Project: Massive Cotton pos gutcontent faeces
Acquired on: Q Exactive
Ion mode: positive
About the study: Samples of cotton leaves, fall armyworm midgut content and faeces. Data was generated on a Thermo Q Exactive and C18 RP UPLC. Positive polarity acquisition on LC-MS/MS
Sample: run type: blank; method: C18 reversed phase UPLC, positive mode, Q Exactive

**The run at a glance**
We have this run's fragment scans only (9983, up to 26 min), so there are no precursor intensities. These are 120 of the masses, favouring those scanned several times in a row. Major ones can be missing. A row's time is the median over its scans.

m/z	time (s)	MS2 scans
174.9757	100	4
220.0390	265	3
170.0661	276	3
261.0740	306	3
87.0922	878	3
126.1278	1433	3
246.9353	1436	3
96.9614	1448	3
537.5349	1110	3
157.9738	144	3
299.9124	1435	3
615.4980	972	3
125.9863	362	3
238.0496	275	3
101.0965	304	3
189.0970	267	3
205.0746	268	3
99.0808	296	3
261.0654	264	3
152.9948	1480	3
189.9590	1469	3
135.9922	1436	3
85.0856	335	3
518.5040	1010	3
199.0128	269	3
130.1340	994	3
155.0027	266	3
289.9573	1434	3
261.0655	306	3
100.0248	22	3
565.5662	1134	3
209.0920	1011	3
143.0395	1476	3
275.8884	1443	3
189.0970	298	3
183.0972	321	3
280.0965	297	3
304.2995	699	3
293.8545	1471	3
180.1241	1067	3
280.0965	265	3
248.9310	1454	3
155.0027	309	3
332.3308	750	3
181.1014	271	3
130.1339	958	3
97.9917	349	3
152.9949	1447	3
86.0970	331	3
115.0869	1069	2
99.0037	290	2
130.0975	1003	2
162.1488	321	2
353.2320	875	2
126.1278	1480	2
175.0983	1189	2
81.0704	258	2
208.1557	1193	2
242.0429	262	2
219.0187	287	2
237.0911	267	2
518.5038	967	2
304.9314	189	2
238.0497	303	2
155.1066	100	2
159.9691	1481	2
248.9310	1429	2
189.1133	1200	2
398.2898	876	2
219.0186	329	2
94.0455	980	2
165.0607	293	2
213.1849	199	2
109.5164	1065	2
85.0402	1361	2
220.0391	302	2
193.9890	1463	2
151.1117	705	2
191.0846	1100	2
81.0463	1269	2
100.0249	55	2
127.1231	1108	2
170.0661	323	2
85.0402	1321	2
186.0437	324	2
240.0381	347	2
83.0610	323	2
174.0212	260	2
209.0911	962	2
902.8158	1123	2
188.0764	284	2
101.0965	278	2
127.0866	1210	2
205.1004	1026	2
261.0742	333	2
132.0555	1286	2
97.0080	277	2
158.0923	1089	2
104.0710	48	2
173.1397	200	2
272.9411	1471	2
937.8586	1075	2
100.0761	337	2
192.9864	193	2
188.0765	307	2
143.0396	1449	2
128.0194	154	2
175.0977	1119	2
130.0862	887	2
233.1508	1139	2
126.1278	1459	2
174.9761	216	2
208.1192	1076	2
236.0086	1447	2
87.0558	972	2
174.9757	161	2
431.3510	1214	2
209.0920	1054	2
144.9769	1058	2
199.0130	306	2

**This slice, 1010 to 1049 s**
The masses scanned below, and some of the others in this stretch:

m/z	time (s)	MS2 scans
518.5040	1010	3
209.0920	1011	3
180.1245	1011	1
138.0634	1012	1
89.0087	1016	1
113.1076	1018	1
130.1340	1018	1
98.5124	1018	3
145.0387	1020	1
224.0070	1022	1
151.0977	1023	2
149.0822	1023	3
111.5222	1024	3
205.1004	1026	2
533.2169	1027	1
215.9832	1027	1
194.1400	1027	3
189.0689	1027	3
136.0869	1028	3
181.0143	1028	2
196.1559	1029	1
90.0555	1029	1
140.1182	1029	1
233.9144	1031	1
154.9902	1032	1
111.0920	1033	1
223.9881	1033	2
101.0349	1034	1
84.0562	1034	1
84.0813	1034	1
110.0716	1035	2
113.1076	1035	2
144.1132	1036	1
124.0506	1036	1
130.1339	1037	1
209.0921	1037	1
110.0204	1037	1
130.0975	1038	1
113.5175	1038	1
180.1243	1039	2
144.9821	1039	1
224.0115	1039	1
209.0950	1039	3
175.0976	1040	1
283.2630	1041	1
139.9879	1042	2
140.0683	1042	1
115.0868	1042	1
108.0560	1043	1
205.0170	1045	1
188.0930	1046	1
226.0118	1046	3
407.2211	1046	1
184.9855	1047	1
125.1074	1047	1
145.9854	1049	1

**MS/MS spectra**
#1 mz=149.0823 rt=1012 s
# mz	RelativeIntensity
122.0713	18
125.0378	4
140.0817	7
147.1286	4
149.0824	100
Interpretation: Likely formula C7H8N4 ([M+H]+, ion C7H9N4+).
Possible structures for C7H8N4 [M+H]+ (probability):
6-isocyano-3,5-dimethylpyrazin-2-amine, [C-]#[N+]c1nc(N)c(C)nc1C: 26%
none of these: 74%

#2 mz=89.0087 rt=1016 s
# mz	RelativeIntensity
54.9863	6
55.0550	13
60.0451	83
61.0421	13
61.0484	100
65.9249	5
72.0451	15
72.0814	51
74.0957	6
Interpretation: Formula: undetermined. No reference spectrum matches.

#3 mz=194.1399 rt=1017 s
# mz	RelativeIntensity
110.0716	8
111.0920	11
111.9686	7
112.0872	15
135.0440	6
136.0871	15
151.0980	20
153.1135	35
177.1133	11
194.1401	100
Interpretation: Fragments: 153.1135 C7H13N4+, 151.0980 C7H11N4+, 112.0872 C5H10N3+. The ion is C9H16N5+.

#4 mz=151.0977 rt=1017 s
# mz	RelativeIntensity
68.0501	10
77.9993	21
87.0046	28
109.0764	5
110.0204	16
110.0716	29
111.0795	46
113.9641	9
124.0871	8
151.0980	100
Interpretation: Fragments: 110.0716 C5H8N3+, 68.0501 C4H6N+. The ion is C7H11N4+.

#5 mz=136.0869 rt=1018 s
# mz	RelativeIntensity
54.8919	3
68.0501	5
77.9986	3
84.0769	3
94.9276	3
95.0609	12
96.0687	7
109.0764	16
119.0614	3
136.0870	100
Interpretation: Peaks explained: 109.0764 C6H9N2+, 95.0609 C5H7N2+, 68.0501 C4H6N+. The ion is C7H10N3+.

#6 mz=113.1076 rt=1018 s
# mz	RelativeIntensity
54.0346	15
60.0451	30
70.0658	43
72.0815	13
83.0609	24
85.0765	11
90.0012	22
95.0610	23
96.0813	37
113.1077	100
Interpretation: Fragment formulas: 96.0813 C6H10N+, 85.0765 C4H9N2+, 83.0609 C4H7N2+, 72.0815 C4H10N+, 70.0658 C4H8N+, 54.0346 C3H4N+. The ion is C6H13N2+.

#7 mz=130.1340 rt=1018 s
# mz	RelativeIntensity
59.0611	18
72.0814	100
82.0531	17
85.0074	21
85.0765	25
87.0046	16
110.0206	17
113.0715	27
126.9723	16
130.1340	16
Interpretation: Assigned product ions: 85.0765 C4H9N2+, 72.0814 C4H10N+, 59.0611 C2H7N2+. Likely formula C6H15N3 ([M+H]+, ion C6H16N3+). Class: Organonitrogen compounds.
Possible structures for C6H15N3 [M+H]+ (probability):
N'-(4-aminobutyl)ethanimidamide, CC(N)=NCCCCN (in silico): 8%
N=CCNCCCCN (in silico): 4%
none of these: 88%

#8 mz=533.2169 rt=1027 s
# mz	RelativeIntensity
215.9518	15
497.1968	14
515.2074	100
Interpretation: Mass differences fit H2O to 515.2074, 2 H2O to 497.1968. Tentative composition C31H33O8+. This scan alone may not settle the call.

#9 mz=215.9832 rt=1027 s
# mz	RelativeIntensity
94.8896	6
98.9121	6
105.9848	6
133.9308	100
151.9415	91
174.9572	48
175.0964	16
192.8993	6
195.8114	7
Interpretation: Likely inorganic or metal-containing ion.

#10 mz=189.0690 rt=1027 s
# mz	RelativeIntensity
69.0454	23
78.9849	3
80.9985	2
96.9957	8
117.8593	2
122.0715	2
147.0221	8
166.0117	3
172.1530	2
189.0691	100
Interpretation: Mass differences fit C3H6 to 147.0221. By mass alone: 69.0454 C3H5N2+. Formula: undetermined. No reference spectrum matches.

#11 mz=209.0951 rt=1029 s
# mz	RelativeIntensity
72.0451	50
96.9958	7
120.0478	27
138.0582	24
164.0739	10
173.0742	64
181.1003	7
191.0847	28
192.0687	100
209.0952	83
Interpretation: Mass differences fit NH3 to 192.0687, H2O to 191.0847, 2 H2O to 173.0742. Tentative composition C7H17N2O3S+. This spectrum alone may not be enough to confirm it.

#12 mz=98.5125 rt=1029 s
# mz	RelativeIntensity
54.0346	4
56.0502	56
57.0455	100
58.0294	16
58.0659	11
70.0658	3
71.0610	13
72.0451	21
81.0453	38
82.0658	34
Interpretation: Formula: undetermined. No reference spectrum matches.

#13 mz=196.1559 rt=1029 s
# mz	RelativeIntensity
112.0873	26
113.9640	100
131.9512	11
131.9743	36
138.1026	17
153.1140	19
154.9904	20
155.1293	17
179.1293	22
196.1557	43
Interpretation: Mass differences fit NH3 to 179.1293. Fragment formulas: 179.1293 C9H15N4+, 155.1293 C7H15N4+, 153.1140 C7H13N4+, 138.1026 C7H12N3+, 112.0873 C5H10N3+. Tentative composition C9H18N5+. Some main peaks are unassigned, so the spectrum may be mixed.

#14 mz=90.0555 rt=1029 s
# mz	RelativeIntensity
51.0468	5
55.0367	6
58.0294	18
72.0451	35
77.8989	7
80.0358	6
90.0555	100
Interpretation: Mass differences fit H2O to 72.0451, CH4O to 58.0294. Candidate ion formulas, none certain: C3H8NO2+, score 0.63. Top candidate: [M+H]+ of C3H7NO2. Under C3H8NO2+: assigned product ions: 72.0451 C3H6NO+, 58.0294 C2H4NO+. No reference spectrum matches.

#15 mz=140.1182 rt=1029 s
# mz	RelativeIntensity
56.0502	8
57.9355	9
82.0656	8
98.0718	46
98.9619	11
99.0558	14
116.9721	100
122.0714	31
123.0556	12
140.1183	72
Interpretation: Mass differences fit C3H6 to 98.0718. Peaks explained: 98.0718 C4H8N3+, 82.0656 C5H8N+. Tentative composition C7H14N3+.

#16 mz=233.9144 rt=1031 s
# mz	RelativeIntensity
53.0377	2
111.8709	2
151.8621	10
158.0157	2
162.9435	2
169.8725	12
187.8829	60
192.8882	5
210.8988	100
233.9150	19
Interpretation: Likely inorganic or metal-containing ion.

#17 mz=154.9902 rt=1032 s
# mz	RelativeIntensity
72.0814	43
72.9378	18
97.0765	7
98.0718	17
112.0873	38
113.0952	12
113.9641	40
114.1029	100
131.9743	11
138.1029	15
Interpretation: Reads as iron adduct ion (FeC4H7N2O+). This scan alone may not settle the call.

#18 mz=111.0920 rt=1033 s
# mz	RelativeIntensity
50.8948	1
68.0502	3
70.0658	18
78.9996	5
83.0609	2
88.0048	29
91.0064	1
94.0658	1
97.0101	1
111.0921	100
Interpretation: Fragments: 94.0658 C6H8N+, 83.0609 C4H7N2+, 70.0658 C4H8N+, 68.0502 C4H6N+. The ion is C6H11N2+.

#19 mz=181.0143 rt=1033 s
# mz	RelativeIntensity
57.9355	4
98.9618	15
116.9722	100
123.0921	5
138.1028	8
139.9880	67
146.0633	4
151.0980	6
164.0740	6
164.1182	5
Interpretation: Likely inorganic or metal-containing ion.

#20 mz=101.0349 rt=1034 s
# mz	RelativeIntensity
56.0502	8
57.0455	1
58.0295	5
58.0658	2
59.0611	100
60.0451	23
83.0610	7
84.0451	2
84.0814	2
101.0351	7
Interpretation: Formula: undetermined. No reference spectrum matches.

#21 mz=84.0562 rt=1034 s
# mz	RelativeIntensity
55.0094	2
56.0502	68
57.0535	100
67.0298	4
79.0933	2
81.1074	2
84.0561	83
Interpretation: Likely formula C3H5N3 ([M+H]+, ion C3H6N3+).

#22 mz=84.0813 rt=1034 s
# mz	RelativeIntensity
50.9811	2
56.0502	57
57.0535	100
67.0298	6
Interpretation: Mass differences fit C2H4 to 56.0502. Likely formula C5H9N ([M+H]+, ion C5H10N+).

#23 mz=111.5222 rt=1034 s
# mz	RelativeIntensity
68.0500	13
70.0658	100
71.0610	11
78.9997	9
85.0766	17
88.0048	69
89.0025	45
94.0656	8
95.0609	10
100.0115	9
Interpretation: Formula: undetermined. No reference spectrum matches.

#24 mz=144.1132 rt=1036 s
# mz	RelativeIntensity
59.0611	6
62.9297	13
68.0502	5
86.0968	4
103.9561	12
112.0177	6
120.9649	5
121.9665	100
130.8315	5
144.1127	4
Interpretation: The ion is C6H14N3O+. This ion alone may not settle the call. Some main peaks are unassigned, so the spectrum may be mixed.

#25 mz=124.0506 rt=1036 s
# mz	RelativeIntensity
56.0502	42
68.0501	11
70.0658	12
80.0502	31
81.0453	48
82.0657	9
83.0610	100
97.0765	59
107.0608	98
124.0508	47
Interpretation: Mass differences fit HNCO to 81.0453. Fragments: 81.0453 C4H5N2+, 68.0501 C4H6N+, 56.0502 C3H6N+. Likely formula C5H5N3O ([M+H]+, ion C5H6N3O+).

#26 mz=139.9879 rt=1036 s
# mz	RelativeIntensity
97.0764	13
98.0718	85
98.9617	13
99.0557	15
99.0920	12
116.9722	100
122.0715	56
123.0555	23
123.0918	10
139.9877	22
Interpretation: Formula: undetermined. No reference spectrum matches.

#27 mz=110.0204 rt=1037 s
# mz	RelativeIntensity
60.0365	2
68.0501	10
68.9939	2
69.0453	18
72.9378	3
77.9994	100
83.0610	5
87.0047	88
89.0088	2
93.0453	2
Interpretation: Formula: undetermined. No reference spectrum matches.

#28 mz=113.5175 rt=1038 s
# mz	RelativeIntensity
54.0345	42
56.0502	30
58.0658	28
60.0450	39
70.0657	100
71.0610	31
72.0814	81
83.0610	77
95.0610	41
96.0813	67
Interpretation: Formula: undetermined. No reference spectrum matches.

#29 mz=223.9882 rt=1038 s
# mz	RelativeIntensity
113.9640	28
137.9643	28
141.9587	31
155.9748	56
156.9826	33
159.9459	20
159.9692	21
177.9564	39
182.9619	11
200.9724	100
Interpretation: Likely inorganic or metal-containing ion.

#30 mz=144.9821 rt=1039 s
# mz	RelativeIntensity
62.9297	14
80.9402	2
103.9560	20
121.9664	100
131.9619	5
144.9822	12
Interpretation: Likely inorganic or metal-containing ion.

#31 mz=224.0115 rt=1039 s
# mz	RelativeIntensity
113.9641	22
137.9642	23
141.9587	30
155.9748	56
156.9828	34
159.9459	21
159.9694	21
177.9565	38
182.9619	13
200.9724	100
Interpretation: Likely inorganic or metal-containing ion.

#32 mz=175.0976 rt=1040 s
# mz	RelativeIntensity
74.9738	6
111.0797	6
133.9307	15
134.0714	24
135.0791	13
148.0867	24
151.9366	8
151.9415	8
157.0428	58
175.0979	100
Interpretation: Mass differences fit HCN to 148.0867. Fragment formulas: 148.0867 C8H10N3+, 134.0714 C7H8N3+. Tentative composition C9H11N4+.

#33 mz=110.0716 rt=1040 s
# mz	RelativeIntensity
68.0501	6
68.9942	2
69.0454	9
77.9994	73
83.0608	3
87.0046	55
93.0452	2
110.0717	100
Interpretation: The ion is C5H8N3+. This scan alone may not settle the call. Some main peaks are unassigned, so the spectrum may be mixed.

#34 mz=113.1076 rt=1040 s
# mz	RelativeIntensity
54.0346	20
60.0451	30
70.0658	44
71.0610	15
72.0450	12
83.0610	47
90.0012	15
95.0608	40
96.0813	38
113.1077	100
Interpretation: Mass differences fit NH3 to 96.0813, C3H6 to 71.0610, C3H9N to 54.0346. Fragment formulas: 96.0813 C6H10N+, 83.0610 C4H7N2+, 70.0658 C4H8N+, 54.0346 C3H4N+. Likely formula C6H12N2 ([M+H]+, ion C6H13N2+).
Possible structures for C6H14N2O [M+H-H2O]+ (probability):
N-acetylputrescine, CC(=O)NCCCCN: 14%
none of these: 86%

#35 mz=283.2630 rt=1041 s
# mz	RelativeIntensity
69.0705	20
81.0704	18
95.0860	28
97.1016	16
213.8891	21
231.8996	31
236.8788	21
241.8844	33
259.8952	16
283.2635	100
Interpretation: Assigned product ions: 95.0860 C7H11+, 81.0704 C6H9+, 69.0705 C5H9+. Tentative composition C18H35O2+.

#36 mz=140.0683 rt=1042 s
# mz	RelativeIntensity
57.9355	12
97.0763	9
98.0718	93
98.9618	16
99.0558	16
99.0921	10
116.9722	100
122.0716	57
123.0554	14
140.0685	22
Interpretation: By mass alone: 99.0558 C4H7N2O+, 98.0718 C4H8N3+. Formula: undetermined. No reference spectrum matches.

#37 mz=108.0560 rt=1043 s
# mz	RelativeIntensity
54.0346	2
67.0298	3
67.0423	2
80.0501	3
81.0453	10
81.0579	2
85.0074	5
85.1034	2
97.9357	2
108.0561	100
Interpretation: Mass differences fit HCN to 81.0453. The ion is C5H6N3+. This scan alone may not settle the call.

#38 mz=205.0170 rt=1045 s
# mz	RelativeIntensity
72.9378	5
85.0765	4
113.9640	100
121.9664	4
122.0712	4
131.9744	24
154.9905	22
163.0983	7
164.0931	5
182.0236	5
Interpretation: Likely inorganic or metal-containing ion.

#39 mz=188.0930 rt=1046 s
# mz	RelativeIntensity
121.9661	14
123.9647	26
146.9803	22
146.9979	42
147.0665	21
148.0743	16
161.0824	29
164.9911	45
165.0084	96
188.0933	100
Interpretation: Mass differences fit HCN to 161.0824. The ion is C9H10N5+. This scan alone may not settle the call. Some main peaks are unassigned, so the spectrum may be mixed.

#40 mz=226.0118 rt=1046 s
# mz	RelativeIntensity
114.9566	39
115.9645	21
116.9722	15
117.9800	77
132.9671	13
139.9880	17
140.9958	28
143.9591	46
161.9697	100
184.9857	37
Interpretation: Likely inorganic or metal-containing ion.

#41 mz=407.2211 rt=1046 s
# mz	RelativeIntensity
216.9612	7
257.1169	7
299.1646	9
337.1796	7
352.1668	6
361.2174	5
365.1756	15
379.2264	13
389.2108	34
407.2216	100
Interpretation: Mass differences fit H2O to 389.2108, CO to 379.2264, C3H6 to 365.1756, CH2O2 to 361.2174. Assigned product ions: 389.2108 C26H29O3+, 365.1756 C23H25O4+. Tentative composition C26H31O4+.

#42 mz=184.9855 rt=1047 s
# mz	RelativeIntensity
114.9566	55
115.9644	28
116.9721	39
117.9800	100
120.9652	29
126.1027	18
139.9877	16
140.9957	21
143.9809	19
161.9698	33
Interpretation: Likely inorganic or metal-containing ion.

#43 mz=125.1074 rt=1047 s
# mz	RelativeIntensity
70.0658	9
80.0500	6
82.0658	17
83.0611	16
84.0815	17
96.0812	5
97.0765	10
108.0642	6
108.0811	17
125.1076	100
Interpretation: Mass differences fit NH3 to 108.0811, C2H4 to 97.0765, C3H6 to 83.0611, C2H7N to 80.0500. The ion is C7H13N2+. This scan alone may not settle the call.

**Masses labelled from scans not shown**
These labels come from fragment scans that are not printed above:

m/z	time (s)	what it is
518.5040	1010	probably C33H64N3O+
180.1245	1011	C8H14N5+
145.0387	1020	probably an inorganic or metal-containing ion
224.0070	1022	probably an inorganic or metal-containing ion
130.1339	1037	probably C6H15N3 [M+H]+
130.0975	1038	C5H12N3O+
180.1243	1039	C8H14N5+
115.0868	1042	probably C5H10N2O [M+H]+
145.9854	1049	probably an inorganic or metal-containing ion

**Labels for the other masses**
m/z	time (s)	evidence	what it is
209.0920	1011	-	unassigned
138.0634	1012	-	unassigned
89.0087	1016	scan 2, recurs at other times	unassigned (perhaps background, or a peak's tail)
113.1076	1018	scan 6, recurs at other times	C6H13N2+ (perhaps background, or a peak's tail)
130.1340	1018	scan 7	probably C6H15N3 [M+H]+
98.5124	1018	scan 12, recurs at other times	unassigned (perhaps background, or a peak's tail)
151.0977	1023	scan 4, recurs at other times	C7H11N4+ (perhaps background, or a peak's tail)
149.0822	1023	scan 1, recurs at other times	probably C7H8N4 [M+H]+ (perhaps background, or a peak's tail)
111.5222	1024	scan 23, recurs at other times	unassigned (perhaps background, or a peak's tail)
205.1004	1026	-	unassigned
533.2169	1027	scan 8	tentatively C31H33O8+
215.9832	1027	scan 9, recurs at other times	probably an inorganic or metal-containing ion (perhaps background, or a peak's tail)
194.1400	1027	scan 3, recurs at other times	C9H16N5+ (perhaps background, or a peak's tail)
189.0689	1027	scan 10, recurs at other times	unassigned (perhaps background, or a peak's tail)
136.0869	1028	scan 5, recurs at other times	C7H10N3+ (perhaps background, or a peak's tail)
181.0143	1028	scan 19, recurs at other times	probably an inorganic or metal-containing ion (perhaps background, or a peak's tail)
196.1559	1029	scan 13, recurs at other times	tentatively C9H18N5+ (the spectrum may be mixed) (perhaps background, or a peak's tail)
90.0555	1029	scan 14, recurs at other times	unassigned (perhaps background, or a peak's tail)
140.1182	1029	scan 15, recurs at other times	tentatively C7H14N3+ (perhaps background, or a peak's tail)
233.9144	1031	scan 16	probably an inorganic or metal-containing ion
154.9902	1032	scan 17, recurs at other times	probably an iron adduct ion (perhaps background, or a peak's tail)
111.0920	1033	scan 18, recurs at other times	probably C6H11N2+ (perhaps background, or a peak's tail)
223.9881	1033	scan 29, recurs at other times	probably an inorganic or metal-containing ion (perhaps background, or a peak's tail)
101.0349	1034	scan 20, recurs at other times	unassigned (perhaps background, or a peak's tail)
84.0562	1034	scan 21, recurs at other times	probably C3H5N3 [M+H]+ (perhaps background, or a peak's tail)
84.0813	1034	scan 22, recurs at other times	probably C5H9N [M+H]+ (perhaps background, or a peak's tail)
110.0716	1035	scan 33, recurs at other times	probably C5H8N3+ (the spectrum may be mixed) (perhaps background, or a peak's tail)
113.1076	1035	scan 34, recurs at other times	probably C6H12N2 [M+H]+ (perhaps background, or a peak's tail)
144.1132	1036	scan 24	probably C6H14N3O+ (the spectrum may be mixed)
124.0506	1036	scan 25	probably C5H5N3O [M+H]+
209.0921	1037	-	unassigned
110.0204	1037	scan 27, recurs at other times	unassigned (perhaps background, or a peak's tail)
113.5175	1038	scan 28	unassigned
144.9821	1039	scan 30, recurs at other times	probably an inorganic or metal-containing ion (perhaps background, or a peak's tail)
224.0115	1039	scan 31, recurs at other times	probably an inorganic or metal-containing ion (perhaps background, or a peak's tail)
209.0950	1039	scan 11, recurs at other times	tentatively C7H17N2O3S+ (perhaps background, or a peak's tail)
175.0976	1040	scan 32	tentatively C9H11N4+
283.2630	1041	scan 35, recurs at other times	tentatively C18H35O2+ (perhaps background, or a peak's tail)
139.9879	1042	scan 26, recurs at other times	unassigned (perhaps background, or a peak's tail)
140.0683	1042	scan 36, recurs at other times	unassigned (perhaps background, or a peak's tail)
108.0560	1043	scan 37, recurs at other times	probably C5H6N3+ (perhaps background, or a peak's tail)
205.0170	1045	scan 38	probably an inorganic or metal-containing ion
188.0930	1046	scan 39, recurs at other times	probably C9H10N5+ (the spectrum may be mixed) (perhaps background, or a peak's tail)
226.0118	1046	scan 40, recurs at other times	probably an inorganic or metal-containing ion (perhaps background, or a peak's tail)
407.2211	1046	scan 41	tentatively C26H31O4+
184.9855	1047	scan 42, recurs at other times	probably an inorganic or metal-containing ion (perhaps background, or a peak's tail)
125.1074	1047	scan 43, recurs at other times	probably C7H13N2+ (perhaps background, or a peak's tail)